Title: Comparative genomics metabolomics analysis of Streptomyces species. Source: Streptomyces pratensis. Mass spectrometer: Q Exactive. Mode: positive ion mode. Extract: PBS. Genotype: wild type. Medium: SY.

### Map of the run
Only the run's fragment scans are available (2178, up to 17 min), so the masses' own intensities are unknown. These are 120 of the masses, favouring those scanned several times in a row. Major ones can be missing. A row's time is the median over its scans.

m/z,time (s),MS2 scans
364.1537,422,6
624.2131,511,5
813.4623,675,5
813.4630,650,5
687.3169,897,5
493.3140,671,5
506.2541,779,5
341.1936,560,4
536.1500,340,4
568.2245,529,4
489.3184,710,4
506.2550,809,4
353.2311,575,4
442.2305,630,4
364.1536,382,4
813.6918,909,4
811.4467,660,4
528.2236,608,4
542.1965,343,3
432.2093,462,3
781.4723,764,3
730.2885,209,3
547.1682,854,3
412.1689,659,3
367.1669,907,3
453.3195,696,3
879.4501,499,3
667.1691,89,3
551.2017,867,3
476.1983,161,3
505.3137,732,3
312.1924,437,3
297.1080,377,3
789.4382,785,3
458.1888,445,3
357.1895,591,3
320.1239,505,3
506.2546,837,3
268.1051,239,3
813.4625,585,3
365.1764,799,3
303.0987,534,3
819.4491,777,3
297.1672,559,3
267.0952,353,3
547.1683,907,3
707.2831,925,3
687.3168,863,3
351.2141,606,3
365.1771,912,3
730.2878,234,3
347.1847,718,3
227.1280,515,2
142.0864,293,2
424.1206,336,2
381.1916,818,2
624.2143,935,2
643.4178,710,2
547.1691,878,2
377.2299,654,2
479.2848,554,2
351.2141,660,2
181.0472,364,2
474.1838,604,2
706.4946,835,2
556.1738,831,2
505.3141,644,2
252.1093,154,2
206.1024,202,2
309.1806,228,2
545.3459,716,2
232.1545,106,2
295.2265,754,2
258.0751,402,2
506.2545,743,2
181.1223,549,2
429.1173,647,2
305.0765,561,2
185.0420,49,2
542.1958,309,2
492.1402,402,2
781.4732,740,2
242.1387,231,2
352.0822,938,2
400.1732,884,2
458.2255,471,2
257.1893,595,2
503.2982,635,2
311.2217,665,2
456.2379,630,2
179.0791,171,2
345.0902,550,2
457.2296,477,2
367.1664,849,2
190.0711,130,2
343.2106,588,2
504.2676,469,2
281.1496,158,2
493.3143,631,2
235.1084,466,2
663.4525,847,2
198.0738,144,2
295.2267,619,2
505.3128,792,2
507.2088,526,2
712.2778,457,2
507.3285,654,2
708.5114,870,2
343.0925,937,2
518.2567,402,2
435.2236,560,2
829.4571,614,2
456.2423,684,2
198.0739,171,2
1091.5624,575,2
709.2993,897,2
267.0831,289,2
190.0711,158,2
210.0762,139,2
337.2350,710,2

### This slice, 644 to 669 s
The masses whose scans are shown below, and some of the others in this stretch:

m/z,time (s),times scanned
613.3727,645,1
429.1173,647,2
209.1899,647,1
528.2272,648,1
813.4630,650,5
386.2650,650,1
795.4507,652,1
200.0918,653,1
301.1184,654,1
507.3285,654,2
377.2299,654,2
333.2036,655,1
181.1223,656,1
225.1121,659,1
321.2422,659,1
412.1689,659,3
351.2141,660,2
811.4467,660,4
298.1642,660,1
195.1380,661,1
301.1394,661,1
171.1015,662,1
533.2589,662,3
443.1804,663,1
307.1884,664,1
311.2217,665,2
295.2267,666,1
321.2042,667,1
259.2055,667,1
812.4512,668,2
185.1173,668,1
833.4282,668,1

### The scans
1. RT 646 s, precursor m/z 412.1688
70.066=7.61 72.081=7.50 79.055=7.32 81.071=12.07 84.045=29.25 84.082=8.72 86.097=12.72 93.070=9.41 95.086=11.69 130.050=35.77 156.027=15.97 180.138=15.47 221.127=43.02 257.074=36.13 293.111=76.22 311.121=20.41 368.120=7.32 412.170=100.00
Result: By mass alone: 130.050 C5H8NO3+, 95.086 C7H11+, 86.097 C5H12N+, 84.045 C4H6NO+, 81.071 C6H9+. Commonly read as 86.097 (leucine or isoleucine immonium), 84.045 (glutamate or glutamine fragment), though other structures fit.

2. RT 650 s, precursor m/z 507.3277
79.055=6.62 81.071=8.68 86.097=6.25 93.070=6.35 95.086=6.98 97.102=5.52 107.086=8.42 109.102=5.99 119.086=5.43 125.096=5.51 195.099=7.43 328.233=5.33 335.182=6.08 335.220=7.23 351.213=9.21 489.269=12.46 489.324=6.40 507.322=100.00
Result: By mass alone: 107.086 C8H11+, 95.086 C7H11+, 93.070 C7H9+, 81.071 C6H9+, 79.055 C6H7+.

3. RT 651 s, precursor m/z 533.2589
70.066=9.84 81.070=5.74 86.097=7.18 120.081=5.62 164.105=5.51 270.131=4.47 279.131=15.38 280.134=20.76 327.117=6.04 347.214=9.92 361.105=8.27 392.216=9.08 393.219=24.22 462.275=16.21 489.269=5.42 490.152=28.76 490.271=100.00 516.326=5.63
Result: By mass alone: 120.081 C8H10N+, 86.097 C5H12N+, 81.070 C6H9+, 70.066 C4H8N+.

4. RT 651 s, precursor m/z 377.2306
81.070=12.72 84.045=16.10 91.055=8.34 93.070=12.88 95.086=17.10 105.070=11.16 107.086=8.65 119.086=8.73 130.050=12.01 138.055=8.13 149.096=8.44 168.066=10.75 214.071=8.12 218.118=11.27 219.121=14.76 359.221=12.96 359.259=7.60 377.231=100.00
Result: Neutral losses: H2O to 359.221. By mass alone: 130.050 C5H8NO3+, 95.086 C7H11+, 93.070 C7H9+, 84.045 C4H6NO+, 81.070 C6H9+. Commonly read as 84.045 (glutamate or glutamine fragment), though other structures fit.

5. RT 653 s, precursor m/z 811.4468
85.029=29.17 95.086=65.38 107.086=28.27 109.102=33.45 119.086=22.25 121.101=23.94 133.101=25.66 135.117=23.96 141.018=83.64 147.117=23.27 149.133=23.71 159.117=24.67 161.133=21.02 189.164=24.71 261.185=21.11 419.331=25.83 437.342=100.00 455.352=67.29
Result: Spinasaponin B, CC1(C)CCC2(C(=O)O)CCC3(C)C(=CCC4C5(C)CCC(OC6OC(C(=O)O)C(O)C(OC7OC(CO)C(O)C(O)C7O)C6O)C(C)(CO)C5CCC43C)C2C1 or a close isomer (C42H66O15, [M+H]+). Confidence 0.92. Class: Prenol lipids.

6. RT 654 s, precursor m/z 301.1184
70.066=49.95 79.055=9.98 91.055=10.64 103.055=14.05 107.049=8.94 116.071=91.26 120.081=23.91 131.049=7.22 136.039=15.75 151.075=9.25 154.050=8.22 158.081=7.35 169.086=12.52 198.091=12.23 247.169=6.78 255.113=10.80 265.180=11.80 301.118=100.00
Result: Likely formula C16H16N2O4 ([M+H]+, ion C16H17N2O4+). Confidence 0.95. Class: Carboxylic acids and derivatives.

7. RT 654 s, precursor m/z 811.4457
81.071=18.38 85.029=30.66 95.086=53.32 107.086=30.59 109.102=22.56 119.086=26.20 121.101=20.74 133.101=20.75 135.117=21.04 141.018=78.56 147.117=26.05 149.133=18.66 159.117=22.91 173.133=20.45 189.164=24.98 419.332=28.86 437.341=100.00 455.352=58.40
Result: Spinasaponin B, CC1(C)CCC2(C(=O)O)CCC3(C)C(=CCC4C5(C)CCC(OC6OC(C(=O)O)C(O)C(OC7OC(CO)C(O)C(O)C7O)C6O)C(C)(CO)C5CCC43C)C2C1 or a close isomer (C42H66O15, [M+H]+). Confidence 0.92. Class: Prenol lipids.

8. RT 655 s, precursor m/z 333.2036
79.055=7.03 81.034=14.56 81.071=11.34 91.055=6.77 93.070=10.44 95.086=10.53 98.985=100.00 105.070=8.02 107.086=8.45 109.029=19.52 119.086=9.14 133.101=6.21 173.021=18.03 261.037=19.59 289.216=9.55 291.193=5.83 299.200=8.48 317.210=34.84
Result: Tentative composition C18H30NaO4+. This ion alone may not settle the call. Confidence 0.84.

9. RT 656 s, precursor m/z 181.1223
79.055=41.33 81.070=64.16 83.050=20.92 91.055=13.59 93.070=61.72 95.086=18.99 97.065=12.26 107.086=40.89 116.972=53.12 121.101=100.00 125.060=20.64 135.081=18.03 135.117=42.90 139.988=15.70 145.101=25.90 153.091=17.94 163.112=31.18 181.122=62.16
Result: The ion is C11H17O2+. Possibly formed in the source. Confidence 1.00.

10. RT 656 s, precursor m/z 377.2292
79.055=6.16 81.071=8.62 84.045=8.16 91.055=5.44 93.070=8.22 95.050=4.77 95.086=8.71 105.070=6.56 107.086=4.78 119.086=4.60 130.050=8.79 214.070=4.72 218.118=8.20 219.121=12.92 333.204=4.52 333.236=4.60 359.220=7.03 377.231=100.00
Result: Neutral losses: H2O to 359.220. By mass alone: 130.050 C5H8NO3+, 95.086 C7H11+, 93.070 C7H9+, 84.045 C4H6NO+, 81.071 C6H9+. Commonly read as 84.045 (glutamate or glutamine fragment), though other structures fit.

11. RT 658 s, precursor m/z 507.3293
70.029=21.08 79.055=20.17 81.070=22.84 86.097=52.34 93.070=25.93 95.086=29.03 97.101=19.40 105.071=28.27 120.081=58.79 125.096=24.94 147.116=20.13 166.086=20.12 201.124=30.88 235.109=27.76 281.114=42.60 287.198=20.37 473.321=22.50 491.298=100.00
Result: By mass alone: 120.081 C8H10N+, 105.071 C8H9+, 95.086 C7H11+, 93.070 C7H9+, 86.097 C5H12N+. Commonly read as 120.081 (phenylalanine immonium), 86.097 (leucine or isoleucine immonium), though other structures fit.

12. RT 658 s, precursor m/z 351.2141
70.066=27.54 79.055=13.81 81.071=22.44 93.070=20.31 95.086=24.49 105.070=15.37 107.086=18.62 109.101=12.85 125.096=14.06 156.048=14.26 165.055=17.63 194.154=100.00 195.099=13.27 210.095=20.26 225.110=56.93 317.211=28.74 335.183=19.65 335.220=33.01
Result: By mass alone: 107.086 C8H11+, 95.086 C7H11+, 93.070 C7H9+, 81.071 C6H9+, 70.066 C4H8N+. Commonly read as 70.066 (proline immonium), though other structures fit.

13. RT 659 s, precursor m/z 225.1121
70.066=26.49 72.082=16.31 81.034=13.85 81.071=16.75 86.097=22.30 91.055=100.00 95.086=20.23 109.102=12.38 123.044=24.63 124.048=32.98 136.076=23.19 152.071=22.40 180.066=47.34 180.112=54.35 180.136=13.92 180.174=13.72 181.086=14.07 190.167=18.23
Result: By mass alone: 152.071 C8H10NO2+, 123.044 C7H7O2+, 91.055 C7H7+, 86.097 C5H12N+, 70.066 C4H8N+. Commonly read as 91.055 (benzyl or tropylium), 86.097 (leucine or isoleucine immonium), 70.066 (proline immonium), though other structures fit.

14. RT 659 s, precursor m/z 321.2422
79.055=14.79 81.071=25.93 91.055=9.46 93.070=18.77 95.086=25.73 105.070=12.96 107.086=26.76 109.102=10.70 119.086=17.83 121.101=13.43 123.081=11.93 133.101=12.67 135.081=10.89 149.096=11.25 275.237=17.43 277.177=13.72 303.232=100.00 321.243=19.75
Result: The ion is C20H33O3+. Confidence 1.00.

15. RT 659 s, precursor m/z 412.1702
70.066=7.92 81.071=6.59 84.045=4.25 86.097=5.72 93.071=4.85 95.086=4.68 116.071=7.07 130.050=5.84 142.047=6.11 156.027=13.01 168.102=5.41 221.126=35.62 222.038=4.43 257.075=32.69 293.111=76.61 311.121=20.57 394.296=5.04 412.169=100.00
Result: By mass alone: 130.050 C5H8NO3+, 116.071 C5H10NO2+, 95.086 C7H11+, 93.071 C7H9+, 86.097 C5H12N+.

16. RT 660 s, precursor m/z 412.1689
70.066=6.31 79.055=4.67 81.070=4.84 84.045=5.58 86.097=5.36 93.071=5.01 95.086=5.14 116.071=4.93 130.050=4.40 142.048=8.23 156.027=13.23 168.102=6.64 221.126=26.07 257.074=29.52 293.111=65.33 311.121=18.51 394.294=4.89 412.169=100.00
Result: By mass alone: 116.071 C5H10NO2+, 95.086 C7H11+, 86.097 C5H12N+, 84.045 C4H6NO+, 81.070 C6H9+.

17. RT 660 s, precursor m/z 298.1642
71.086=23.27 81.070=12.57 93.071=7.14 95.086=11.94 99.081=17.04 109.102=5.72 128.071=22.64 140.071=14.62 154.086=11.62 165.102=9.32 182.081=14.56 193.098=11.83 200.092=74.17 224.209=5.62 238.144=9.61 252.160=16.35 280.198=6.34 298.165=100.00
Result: Neutral losses: CH2O2 to 252.160, C2H4O2 to 238.144, C8H13NO5 to 95.086. Tentative composition C15H24NO5+. Confidence 0.52.

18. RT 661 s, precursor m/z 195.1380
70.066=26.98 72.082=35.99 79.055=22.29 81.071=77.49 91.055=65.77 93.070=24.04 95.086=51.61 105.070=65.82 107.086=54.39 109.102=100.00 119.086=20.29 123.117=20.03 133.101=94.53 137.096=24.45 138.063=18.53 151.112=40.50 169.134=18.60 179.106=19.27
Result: By mass alone: 133.101 C10H13+, 109.102 C8H13+, 105.070 C8H9+, 91.055 C7H7+, 81.071 C6H9+. Commonly read as 91.055 (benzyl or tropylium), though other structures fit.

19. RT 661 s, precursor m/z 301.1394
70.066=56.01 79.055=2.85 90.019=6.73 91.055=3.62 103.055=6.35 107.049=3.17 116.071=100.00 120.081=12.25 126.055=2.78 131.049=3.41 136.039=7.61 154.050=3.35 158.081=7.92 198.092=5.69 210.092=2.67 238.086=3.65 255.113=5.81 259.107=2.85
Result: Likely formula C13H20N2O6 ([M+H]+, ion C13H21N2O6+). Confidence 0.94. Class: Carboxylic acids and derivatives.
Possible structures for C13H20N2O6 [M+H]+ (probability):
- CCC(C)C(NC(=O)C(=O)O)C(=O)N1CCCC1C(=O)O (in silico) (0.07)
- CC(C)CC(NC(=O)C(=O)O)C(=O)N1CCCC1C(=O)O (in silico) (0.04)
- not listed (0.89)

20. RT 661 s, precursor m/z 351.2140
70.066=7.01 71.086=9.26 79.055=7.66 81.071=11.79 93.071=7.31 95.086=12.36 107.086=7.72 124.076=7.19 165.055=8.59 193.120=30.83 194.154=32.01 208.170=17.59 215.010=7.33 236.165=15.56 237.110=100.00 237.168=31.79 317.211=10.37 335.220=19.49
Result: Likely formula C18H32O5 ([M+Na]+, ion C18H32NaO5+). This scan alone may not settle the call. Confidence 0.76.

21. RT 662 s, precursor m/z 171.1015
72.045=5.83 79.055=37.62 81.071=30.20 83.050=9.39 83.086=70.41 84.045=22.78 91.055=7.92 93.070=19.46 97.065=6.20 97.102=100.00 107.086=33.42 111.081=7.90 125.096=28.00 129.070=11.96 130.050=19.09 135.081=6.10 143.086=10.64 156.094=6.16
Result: The ion is C9H15O3+. Confidence 1.00.
Possible structures for C9H14O3 [M+H]+ (probability):
- 3-butyl-3-methyloxolane-2,5-dione, CCCCC1(C)CC(=O)OC1=O (0.06)
- 4-butyloxane-2,6-dione, CCCCC1CC(=O)OC(=O)C1 (0.04)
- not listed (0.90)

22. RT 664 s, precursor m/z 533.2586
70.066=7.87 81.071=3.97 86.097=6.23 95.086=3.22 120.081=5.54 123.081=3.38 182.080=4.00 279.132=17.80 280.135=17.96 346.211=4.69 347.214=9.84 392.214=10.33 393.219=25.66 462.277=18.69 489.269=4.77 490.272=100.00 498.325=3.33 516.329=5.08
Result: By mass alone: 120.081 C8H10N+, 86.097 C5H12N+.

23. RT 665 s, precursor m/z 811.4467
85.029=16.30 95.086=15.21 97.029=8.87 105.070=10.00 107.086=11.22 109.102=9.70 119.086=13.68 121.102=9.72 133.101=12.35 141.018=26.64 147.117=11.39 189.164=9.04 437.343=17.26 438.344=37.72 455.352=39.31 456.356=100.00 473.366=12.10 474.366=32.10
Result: The ion is C42H67O15+.

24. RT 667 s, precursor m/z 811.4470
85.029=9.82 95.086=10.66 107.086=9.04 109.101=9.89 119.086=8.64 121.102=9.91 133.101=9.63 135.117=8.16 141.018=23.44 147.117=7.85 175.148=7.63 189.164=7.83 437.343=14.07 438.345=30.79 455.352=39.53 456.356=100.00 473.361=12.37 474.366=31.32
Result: The ion is C42H67O15+.

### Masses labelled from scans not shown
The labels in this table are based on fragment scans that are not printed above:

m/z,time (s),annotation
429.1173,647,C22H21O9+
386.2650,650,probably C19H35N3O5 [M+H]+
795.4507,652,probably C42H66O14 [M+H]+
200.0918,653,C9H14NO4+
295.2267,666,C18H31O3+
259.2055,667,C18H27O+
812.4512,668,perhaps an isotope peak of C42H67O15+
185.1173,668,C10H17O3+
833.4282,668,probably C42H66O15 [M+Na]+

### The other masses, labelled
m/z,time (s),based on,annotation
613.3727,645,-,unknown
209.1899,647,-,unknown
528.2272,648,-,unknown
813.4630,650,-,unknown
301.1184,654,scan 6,probably C16H16N2O4 [M+H]+
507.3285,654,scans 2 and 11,unknown
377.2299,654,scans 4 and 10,unknown
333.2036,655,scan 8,tentatively C18H30NaO4+
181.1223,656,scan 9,C11H17O2+
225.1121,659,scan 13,unknown
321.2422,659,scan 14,C20H33O3+
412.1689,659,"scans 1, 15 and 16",unknown
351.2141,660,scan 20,probably C18H32O5 [M+Na]+
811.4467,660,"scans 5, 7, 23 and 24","Spinasaponin B or an isomer, C42H66O15 [M+H]+"
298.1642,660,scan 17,tentatively C15H24NO5+
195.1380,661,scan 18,unknown
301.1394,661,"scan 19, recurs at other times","probably C13H20N2O6 [M+H]+ (perhaps background, or a peak's tail)"
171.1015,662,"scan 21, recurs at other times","C9H15O3+ (perhaps background, or a peak's tail)"
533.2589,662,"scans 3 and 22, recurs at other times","unknown (perhaps background, or a peak's tail)"
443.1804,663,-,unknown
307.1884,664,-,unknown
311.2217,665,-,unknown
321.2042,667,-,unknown